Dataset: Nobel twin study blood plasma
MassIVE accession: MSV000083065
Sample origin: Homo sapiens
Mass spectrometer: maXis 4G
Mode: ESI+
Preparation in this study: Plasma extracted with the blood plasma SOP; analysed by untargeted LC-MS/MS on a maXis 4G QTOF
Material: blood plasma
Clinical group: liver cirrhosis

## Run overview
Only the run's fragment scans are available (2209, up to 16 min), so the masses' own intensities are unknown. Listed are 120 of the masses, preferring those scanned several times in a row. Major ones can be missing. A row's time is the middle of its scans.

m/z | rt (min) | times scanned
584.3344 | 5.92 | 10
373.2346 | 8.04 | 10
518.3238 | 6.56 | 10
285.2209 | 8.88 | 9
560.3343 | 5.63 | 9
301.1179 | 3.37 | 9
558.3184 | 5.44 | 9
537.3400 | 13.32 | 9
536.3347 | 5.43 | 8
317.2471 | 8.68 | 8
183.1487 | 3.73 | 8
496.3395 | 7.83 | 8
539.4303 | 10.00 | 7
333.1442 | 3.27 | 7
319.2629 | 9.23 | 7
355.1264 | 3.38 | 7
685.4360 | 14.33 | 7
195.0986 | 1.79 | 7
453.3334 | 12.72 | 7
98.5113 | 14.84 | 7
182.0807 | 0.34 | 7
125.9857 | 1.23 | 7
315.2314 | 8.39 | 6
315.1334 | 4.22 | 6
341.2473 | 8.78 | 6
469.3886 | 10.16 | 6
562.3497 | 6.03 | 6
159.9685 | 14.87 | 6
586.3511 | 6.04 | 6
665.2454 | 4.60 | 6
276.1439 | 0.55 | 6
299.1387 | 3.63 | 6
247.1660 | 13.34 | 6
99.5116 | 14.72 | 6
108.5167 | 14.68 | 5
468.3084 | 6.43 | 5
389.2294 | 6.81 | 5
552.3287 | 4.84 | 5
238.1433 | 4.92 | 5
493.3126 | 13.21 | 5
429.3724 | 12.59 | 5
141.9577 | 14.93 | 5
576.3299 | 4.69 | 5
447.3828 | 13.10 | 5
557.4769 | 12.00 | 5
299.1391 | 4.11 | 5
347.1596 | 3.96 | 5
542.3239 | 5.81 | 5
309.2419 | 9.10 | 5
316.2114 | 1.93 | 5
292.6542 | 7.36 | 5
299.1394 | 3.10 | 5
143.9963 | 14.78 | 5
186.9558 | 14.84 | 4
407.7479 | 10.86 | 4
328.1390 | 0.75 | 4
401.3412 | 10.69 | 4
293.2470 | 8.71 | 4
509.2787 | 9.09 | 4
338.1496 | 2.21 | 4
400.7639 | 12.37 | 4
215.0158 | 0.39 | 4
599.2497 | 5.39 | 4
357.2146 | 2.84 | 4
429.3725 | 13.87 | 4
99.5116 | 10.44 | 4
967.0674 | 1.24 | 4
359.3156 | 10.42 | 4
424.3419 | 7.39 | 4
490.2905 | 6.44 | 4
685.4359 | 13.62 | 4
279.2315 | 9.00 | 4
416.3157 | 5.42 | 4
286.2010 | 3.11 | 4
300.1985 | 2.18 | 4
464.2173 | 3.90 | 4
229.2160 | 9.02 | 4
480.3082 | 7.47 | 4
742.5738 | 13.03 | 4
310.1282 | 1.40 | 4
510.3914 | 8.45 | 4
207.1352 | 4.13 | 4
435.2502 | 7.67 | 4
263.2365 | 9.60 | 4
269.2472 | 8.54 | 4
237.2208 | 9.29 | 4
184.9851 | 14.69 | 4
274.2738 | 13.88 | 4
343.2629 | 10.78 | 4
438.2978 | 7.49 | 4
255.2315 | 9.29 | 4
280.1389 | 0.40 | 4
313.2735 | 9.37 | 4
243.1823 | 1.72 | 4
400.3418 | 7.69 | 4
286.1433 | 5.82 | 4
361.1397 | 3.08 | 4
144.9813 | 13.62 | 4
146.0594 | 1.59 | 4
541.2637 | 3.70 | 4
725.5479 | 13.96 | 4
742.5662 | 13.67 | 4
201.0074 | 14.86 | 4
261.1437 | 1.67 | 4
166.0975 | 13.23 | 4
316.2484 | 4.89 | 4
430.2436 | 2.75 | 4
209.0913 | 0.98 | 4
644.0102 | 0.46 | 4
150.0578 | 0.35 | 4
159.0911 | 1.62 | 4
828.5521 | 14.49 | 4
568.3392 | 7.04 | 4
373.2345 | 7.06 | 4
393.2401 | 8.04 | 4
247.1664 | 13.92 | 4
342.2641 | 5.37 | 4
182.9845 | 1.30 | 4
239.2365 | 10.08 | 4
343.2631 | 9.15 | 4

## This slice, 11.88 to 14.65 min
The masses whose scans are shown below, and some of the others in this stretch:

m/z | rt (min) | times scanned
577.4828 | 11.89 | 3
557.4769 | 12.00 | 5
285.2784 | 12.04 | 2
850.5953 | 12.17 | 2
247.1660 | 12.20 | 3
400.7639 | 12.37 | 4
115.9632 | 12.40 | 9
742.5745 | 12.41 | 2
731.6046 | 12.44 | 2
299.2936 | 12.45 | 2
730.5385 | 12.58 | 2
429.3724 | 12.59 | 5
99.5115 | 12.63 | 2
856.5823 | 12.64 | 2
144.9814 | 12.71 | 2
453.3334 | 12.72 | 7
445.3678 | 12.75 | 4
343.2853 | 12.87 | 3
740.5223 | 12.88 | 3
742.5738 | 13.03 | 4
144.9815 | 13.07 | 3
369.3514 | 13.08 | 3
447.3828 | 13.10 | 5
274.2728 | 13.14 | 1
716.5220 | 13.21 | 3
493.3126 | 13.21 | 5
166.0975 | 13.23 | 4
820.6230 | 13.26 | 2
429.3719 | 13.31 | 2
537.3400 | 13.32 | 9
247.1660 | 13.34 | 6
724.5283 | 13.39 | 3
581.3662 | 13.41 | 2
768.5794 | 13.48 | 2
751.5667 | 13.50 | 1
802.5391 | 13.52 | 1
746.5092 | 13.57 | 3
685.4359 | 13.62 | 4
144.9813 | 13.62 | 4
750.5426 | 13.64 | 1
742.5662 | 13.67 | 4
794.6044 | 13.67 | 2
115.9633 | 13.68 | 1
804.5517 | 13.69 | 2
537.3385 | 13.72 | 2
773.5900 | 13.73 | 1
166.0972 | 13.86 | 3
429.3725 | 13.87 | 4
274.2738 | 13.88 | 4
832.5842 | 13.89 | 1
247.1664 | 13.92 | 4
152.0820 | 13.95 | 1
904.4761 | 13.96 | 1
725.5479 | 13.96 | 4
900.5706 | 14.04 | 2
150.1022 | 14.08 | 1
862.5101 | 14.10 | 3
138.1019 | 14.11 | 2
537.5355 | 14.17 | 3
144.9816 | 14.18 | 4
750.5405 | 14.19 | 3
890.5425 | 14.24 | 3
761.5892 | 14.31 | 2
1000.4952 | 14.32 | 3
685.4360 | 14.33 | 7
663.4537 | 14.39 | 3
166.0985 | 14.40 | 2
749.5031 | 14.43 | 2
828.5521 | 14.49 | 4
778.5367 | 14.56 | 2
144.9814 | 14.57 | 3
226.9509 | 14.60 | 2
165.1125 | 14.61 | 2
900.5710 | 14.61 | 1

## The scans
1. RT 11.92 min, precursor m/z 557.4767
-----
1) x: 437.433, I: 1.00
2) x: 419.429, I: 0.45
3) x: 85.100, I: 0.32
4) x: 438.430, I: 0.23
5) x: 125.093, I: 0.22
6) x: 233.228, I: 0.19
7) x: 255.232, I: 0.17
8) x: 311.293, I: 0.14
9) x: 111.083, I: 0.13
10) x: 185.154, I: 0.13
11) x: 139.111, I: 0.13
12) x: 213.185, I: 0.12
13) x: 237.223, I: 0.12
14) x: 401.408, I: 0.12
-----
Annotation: Ion formula probably C33H65O6+.

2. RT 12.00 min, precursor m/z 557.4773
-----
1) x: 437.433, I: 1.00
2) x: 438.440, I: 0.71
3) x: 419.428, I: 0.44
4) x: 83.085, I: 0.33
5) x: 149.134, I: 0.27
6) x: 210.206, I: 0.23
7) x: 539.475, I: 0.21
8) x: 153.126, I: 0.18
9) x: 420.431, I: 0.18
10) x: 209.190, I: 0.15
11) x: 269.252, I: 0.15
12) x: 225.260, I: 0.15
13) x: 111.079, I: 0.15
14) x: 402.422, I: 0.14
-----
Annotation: Ion formula probably C33H65O6+.

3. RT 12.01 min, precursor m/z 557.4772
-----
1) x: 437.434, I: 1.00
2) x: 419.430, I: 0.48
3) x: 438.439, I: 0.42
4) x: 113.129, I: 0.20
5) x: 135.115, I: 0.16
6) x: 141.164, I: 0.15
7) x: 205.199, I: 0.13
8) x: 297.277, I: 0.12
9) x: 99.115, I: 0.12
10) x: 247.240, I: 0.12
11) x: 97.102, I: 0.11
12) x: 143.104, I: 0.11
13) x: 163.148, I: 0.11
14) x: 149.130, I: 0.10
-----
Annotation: Small ions: 163.148 C12H19+, 141.164 C10H21+.

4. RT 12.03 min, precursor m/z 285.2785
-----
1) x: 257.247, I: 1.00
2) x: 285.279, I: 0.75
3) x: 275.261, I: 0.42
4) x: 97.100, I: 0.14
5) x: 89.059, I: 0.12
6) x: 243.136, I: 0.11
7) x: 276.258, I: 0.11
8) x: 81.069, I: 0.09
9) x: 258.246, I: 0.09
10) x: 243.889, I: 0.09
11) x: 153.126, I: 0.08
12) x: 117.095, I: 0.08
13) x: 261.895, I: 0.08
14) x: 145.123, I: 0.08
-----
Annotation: Tentatively ethyl hexadecanoate, CCCCCCCCCCCCCCCC(=O)OCC or a related isomer (C18H36O2, [M+H]+). Estimated probability 0.56. Class: Fatty Acyls.
Fragment ions: m/z 81.069 C6H9+; m/z 97.100 C7H13+; m/z 153.126 C10H17O+; m/z 257.247 C16H33O2+ (loss of C2H4); m/z 285.279 C18H37O2+ (precursor)

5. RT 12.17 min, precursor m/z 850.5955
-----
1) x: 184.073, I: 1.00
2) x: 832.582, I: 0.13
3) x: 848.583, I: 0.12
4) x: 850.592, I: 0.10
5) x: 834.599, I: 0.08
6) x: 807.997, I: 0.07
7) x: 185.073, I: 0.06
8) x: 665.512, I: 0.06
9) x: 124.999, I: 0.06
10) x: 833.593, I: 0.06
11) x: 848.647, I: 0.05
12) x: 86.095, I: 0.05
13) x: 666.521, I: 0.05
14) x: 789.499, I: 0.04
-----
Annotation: Likely the lipid PC 40:6;O (C48H84NO9P, [M+H]+). Estimated probability 0.84.
Fragment ions: m/z 124.999 C2H6O4P+; m/z 184.073 C5H15NO4P+; m/z 665.512 C43H69O5+; m/z 832.582 C48H83NO8P+ (loss of H2O); m/z 850.592 C48H85NO9P+ (precursor)

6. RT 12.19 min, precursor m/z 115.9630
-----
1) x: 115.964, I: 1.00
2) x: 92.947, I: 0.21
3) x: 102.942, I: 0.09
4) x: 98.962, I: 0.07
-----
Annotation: Reads as inorganic or metal-containing ion. Estimated probability 0.80.

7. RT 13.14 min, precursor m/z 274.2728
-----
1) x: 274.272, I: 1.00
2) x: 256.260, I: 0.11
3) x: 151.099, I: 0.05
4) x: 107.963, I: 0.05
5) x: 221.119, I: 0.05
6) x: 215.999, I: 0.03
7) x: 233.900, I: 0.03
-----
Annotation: Ion formula probably C16H36NO2+. This scan alone may not settle the call.

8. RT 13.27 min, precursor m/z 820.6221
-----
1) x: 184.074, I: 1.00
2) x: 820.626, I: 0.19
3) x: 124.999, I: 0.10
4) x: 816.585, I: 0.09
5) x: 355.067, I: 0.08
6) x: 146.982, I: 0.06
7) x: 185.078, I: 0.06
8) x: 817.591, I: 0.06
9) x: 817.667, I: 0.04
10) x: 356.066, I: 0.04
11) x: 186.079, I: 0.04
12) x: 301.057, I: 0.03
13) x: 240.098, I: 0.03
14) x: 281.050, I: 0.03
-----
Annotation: The ion is C48H87NO7P+.

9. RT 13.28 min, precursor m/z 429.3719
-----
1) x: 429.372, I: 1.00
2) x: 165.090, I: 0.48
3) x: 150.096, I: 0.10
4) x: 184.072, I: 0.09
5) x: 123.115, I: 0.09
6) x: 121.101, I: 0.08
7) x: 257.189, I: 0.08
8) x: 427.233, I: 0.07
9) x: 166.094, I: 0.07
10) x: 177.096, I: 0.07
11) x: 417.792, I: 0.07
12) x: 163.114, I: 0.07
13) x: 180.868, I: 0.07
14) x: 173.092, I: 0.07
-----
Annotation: The ion is C29H49O2+.

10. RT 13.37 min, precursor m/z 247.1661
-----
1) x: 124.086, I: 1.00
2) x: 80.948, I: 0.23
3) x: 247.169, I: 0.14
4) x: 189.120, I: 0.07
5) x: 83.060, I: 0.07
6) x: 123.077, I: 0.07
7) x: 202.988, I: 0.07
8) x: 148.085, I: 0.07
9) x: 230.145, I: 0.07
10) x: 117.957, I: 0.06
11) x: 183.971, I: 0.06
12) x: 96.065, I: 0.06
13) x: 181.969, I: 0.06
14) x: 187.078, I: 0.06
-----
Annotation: Ion formula probably C12H19N6+. This scan alone may not settle the call. Estimated probability 0.90.
Fragment ions: m/z 83.060 C4H7N2+; m/z 124.086 C6H10N3+; m/z 148.085 C8H10N3+ (loss of C4H9N3)

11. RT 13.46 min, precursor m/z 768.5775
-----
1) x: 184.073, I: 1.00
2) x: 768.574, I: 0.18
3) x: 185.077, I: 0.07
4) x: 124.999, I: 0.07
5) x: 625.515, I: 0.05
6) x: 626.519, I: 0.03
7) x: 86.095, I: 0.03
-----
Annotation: Ion formula probably C44H81NO7P+. The selected precursor is its M+2 isotope peak. Estimated probability 0.78.

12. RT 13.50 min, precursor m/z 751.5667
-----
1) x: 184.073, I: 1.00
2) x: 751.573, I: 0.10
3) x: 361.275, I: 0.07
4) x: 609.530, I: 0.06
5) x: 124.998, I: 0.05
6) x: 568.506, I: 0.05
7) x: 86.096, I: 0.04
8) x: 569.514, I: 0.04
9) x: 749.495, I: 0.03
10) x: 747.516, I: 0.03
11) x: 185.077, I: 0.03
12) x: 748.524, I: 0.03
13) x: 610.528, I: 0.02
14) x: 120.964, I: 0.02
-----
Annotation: Ion formula probably C41H81N2NaO6P+. Another ion of the same compound would help confirm this. Estimated probability 0.78.
Fragment ions: m/z 86.096 C5H12N+; m/z 751.573 C41H81N2NaO6P+ (precursor)

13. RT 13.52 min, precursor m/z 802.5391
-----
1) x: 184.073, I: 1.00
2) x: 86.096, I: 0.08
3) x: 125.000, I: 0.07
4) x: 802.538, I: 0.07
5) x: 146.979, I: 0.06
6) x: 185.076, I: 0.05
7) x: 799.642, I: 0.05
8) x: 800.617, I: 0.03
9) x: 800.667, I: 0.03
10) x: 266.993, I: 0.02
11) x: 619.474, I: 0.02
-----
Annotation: Ion formula probably C44H78NNaO8P+. Estimated probability 0.87. Class: Glycerophospholipids.
Fragment ions: m/z 86.096 C5H12N+; m/z 125.000 C2H6O4P+; m/z 802.538 C44H78NNaO8P+ (precursor)

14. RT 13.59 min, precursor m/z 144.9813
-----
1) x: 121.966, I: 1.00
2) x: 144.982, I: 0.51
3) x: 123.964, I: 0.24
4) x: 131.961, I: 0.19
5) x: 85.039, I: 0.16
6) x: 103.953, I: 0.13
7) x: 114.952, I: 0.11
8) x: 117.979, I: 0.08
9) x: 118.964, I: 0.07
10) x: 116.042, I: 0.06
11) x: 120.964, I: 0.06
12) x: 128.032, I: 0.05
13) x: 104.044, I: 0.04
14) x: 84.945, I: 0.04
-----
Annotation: Reads as inorganic or metal-containing ion. Estimated probability 0.80.

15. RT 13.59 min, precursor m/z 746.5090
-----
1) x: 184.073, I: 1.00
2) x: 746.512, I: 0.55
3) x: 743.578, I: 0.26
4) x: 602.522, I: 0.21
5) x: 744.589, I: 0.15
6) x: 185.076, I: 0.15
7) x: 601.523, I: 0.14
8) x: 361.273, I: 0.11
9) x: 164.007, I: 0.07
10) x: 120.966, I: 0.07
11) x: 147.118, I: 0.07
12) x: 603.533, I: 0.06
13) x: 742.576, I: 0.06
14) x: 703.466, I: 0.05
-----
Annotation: Ion formula probably C43H73NO7P+. This scan alone may not settle the call. Estimated probability 0.72.
Fragment ions: m/z 184.073 C5H15NO4P+; m/z 361.273 C23H37O3+; m/z 602.522 C39H70O4+•; m/z 603.533 C39H71O4+; m/z 703.466 C41H68O7P+ (loss of C2H5N); m/z 746.512 C43H73NO7P+ (precursor)

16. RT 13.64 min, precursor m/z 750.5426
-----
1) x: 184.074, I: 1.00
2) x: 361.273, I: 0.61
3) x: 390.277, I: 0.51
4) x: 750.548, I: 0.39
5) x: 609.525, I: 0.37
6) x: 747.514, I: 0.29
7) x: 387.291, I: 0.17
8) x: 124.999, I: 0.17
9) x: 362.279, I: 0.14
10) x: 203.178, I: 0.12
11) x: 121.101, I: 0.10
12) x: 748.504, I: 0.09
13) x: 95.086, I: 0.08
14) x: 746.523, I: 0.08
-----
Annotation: The ion is C43H77NO7P+.

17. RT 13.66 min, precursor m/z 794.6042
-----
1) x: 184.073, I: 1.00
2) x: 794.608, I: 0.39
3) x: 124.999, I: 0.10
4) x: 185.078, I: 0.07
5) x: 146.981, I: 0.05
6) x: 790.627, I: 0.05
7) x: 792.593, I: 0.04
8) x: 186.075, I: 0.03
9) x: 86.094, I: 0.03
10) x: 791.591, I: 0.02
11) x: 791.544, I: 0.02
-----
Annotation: Ion C46H85NO7P+, likely [M+H]+ of C46H84NO7P; structure open. Estimated probability 0.92. Class: Glycerophospholipids. This scan alone may not settle the call.
Fragment ions: m/z 124.999 C2H6O4P+; m/z 184.073 C5H15NO4P+; m/z 794.608 C46H85NO7P+ (precursor)

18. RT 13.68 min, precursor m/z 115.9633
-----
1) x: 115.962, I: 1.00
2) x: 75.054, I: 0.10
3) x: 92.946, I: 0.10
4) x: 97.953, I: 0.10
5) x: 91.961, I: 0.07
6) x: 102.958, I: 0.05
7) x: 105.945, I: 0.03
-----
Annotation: Reads as inorganic or metal-containing ion. Estimated probability 0.65.

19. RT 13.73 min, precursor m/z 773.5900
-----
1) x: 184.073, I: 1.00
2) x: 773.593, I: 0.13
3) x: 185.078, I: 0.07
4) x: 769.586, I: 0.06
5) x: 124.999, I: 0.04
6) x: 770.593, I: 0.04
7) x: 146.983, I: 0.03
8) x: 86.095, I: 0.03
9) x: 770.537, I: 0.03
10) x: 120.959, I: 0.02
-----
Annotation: Ion formula probably C43H83NO8P+.

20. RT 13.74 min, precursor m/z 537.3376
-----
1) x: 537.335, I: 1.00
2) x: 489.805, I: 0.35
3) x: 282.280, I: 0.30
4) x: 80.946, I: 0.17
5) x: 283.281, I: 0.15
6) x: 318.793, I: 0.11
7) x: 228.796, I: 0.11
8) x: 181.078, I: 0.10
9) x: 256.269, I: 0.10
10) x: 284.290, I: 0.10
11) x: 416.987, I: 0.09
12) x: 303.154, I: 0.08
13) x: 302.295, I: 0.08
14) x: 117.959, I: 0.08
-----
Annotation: Ion formula probably C28H50NaO8+. This spectrum alone may not be enough to confirm it.

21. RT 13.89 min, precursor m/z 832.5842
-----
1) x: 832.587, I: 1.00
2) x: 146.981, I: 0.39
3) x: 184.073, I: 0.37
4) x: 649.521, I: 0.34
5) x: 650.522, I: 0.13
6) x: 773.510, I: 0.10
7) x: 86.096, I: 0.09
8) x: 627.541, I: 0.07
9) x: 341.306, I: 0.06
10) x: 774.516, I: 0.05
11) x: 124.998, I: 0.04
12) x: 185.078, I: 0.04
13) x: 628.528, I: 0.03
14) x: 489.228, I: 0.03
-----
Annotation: Precursor loses C3H9N to 773.510. Small ions: 86.096 C5H12N+.

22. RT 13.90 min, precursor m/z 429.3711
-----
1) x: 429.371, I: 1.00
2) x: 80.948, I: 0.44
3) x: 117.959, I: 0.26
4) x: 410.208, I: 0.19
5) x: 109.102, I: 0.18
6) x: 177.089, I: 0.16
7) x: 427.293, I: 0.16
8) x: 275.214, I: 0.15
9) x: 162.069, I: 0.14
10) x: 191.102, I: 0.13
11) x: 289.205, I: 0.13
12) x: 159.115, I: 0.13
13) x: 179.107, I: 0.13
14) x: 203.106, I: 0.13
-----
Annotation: The ion is C29H49O2+. This scan alone may not settle the call. Some main peaks are unassigned, so the spectrum may be mixed.

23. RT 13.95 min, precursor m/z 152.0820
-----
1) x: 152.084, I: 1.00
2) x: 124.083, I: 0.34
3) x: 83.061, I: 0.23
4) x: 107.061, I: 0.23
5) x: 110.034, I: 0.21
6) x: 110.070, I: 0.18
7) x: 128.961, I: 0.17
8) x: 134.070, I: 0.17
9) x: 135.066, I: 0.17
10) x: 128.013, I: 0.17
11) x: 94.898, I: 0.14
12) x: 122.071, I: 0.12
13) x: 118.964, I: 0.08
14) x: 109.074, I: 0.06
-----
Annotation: Precursor loses H2O to 134.070, CH2O to 122.071, C3H6 to 110.034, CH3NO to 107.061. Small ions: 134.070 C7H8N3+, 110.034 C4H4N3O+, 83.061 C4H7N2+.

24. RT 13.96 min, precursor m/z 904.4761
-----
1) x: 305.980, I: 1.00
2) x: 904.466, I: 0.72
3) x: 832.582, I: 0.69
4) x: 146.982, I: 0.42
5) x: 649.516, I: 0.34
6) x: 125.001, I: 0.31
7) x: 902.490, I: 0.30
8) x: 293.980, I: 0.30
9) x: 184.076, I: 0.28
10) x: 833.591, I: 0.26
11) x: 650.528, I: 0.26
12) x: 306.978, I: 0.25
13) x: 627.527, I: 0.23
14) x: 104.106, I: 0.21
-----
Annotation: Small ions: 104.106 C5H14NO+.

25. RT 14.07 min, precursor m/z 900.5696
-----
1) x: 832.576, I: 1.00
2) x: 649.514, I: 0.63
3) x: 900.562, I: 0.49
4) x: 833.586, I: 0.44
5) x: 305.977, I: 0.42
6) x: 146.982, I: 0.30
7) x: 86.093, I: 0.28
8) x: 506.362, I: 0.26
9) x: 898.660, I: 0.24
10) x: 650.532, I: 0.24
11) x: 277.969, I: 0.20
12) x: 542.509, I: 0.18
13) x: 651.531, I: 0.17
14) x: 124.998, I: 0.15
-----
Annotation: Ion formula probably C49H84NNaO10P+. Another ion of the same compound would help confirm this. Estimated probability 0.77.
Fragment ions: m/z 146.982 C2H5NaO4P+; m/z 277.969 C7H5NO9P+; m/z 506.362 C33H48NO3+; m/z 833.586 C48H84NO8P+•; m/z 900.562 C49H84NNaO10P+ (precursor)

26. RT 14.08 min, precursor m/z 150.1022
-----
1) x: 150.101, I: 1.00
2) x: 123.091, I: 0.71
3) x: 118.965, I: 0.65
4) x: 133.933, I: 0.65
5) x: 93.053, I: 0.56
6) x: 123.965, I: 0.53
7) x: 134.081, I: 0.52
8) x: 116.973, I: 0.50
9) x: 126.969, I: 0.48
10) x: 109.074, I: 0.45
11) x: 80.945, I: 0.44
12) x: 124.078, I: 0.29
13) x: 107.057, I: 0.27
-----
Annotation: Ion formula probably C8H12N3+.

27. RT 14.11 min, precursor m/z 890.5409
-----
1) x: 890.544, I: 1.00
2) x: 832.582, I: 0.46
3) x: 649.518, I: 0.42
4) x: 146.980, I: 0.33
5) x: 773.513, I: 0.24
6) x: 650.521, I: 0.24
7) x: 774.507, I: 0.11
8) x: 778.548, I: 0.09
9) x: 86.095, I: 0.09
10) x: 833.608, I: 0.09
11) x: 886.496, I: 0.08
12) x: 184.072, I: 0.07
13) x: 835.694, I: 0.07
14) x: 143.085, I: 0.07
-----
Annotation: Small ions: 143.085 C11H11+, 86.095 C5H12N+.

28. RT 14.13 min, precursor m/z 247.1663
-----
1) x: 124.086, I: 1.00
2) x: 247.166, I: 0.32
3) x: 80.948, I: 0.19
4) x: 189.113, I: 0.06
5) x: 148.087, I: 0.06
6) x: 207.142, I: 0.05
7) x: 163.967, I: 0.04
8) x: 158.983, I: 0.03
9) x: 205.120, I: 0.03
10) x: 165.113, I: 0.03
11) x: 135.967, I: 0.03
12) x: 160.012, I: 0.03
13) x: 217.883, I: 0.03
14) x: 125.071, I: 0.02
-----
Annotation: The ion is C12H19N6+. This scan alone may not settle the call. Estimated probability 0.97.
Fragment ions: m/z 124.086 C6H10N3+; m/z 189.113 C10H13N4+ (loss of C2H6N2); m/z 247.166 C12H19N6+ (precursor)

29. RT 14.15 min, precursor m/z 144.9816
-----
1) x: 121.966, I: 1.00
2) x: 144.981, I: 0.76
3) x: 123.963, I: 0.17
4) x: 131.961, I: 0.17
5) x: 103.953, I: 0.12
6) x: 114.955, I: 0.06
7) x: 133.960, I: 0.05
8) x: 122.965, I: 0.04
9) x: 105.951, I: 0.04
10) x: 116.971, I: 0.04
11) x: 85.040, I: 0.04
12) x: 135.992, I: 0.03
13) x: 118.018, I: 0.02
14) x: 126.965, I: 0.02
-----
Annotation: Reads as inorganic or metal-containing ion. Estimated probability 0.80.

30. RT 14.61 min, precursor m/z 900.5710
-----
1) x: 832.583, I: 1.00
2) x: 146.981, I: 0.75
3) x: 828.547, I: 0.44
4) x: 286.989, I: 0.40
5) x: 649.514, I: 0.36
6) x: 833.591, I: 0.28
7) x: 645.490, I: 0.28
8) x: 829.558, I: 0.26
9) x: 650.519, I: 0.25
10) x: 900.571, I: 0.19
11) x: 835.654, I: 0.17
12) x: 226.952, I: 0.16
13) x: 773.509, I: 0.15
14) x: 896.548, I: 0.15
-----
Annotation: Ion formula probably C49H84NNaO10P+. Another ion of the same compound would help confirm this. Estimated probability 0.64.
Fragment ions: m/z 146.981 C2H5NaO4P+; m/z 900.571 C49H84NNaO10P+ (precursor)

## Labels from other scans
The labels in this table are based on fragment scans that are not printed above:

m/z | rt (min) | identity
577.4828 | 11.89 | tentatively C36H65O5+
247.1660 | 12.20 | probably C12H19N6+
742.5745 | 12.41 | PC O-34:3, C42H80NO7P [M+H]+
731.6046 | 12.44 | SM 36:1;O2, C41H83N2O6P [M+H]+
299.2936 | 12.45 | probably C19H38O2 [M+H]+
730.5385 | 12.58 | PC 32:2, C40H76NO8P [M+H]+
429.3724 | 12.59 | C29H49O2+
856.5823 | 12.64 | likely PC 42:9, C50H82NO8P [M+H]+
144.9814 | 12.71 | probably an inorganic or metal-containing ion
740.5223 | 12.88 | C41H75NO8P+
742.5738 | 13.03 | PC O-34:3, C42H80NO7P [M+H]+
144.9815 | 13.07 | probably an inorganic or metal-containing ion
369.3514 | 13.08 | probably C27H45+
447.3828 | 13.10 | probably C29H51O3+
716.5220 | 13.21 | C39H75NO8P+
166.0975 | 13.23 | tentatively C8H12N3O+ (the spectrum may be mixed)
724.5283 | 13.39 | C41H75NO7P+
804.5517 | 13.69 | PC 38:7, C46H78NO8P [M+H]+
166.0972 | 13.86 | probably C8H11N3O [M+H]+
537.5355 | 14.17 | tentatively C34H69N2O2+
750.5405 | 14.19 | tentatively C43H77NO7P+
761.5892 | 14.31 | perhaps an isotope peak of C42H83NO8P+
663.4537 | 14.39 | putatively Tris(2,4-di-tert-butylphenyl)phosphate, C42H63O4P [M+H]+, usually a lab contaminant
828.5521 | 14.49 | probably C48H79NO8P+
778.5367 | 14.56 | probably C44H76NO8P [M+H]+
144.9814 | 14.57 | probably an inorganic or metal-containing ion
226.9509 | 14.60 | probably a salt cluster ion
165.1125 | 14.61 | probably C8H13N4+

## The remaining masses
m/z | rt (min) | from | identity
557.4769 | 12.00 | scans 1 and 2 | tentatively C33H65O6+
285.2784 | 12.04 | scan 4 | tentatively ethyl hexadecanoate or an isomer, C18H36O2 [M+H]+
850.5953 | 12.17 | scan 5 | likely PC 40:6;O, C48H84NO9P [M+H]+
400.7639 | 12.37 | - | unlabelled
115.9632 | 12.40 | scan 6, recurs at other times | probably an inorganic or metal-containing ion (perhaps background, or a peak's tail)
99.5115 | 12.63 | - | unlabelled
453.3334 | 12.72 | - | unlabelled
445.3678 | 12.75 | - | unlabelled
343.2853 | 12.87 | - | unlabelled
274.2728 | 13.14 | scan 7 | tentatively C16H36NO2+
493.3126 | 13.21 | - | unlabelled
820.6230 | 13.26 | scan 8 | probably C48H87NO7P+
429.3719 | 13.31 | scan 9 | probably C29H49O2+
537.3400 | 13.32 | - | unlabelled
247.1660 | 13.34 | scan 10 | tentatively C12H19N6+
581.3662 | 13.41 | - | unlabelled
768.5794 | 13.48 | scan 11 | perhaps an isotope peak of C44H81NO7P+
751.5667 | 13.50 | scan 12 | tentatively C41H81N2NaO6P+
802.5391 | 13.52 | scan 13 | tentatively C44H78NNaO8P+
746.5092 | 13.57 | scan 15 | tentatively C43H73NO7P+
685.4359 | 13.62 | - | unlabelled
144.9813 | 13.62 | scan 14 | probably an inorganic or metal-containing ion
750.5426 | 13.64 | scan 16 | probably C43H77NO7P+
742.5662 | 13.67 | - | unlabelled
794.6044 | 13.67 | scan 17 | probably C46H84NO7P [M+H]+
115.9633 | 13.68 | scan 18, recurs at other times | probably an inorganic or metal-containing ion (perhaps background, or a peak's tail)
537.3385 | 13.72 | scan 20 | tentatively C28H50NaO8+
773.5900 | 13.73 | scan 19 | perhaps an isotope peak of C43H83NO8P+
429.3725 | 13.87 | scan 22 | probably C29H49O2+ (the spectrum may be mixed)
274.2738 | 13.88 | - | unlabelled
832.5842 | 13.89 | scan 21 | unlabelled
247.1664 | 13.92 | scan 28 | probably C12H19N6+
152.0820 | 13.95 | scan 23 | unlabelled
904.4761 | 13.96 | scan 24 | unlabelled
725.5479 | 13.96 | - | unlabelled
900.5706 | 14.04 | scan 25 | tentatively C49H84NNaO10P+
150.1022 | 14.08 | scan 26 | tentatively C8H12N3+
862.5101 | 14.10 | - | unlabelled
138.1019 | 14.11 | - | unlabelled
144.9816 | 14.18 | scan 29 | probably an inorganic or metal-containing ion
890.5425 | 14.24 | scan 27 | unlabelled
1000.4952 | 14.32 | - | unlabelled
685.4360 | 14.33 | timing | probably [M+Na]+ of the molecule that gives 663.4537 (putatively Tris(2,4-di-tert-butylphenyl)phosphate), usually a lab contaminant
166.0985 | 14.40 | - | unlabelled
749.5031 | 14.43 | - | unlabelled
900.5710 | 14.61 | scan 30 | tentatively C49H84NNaO10P+

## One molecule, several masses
- At 14.39 min, 2 masses probably come from one molecule, putatively Tris(2,4-di-tert-butylphenyl)phosphate (C42H63O4P), usually a lab contaminant: 663.4537 [M+H]+ and 685.4360 [M+Na]+.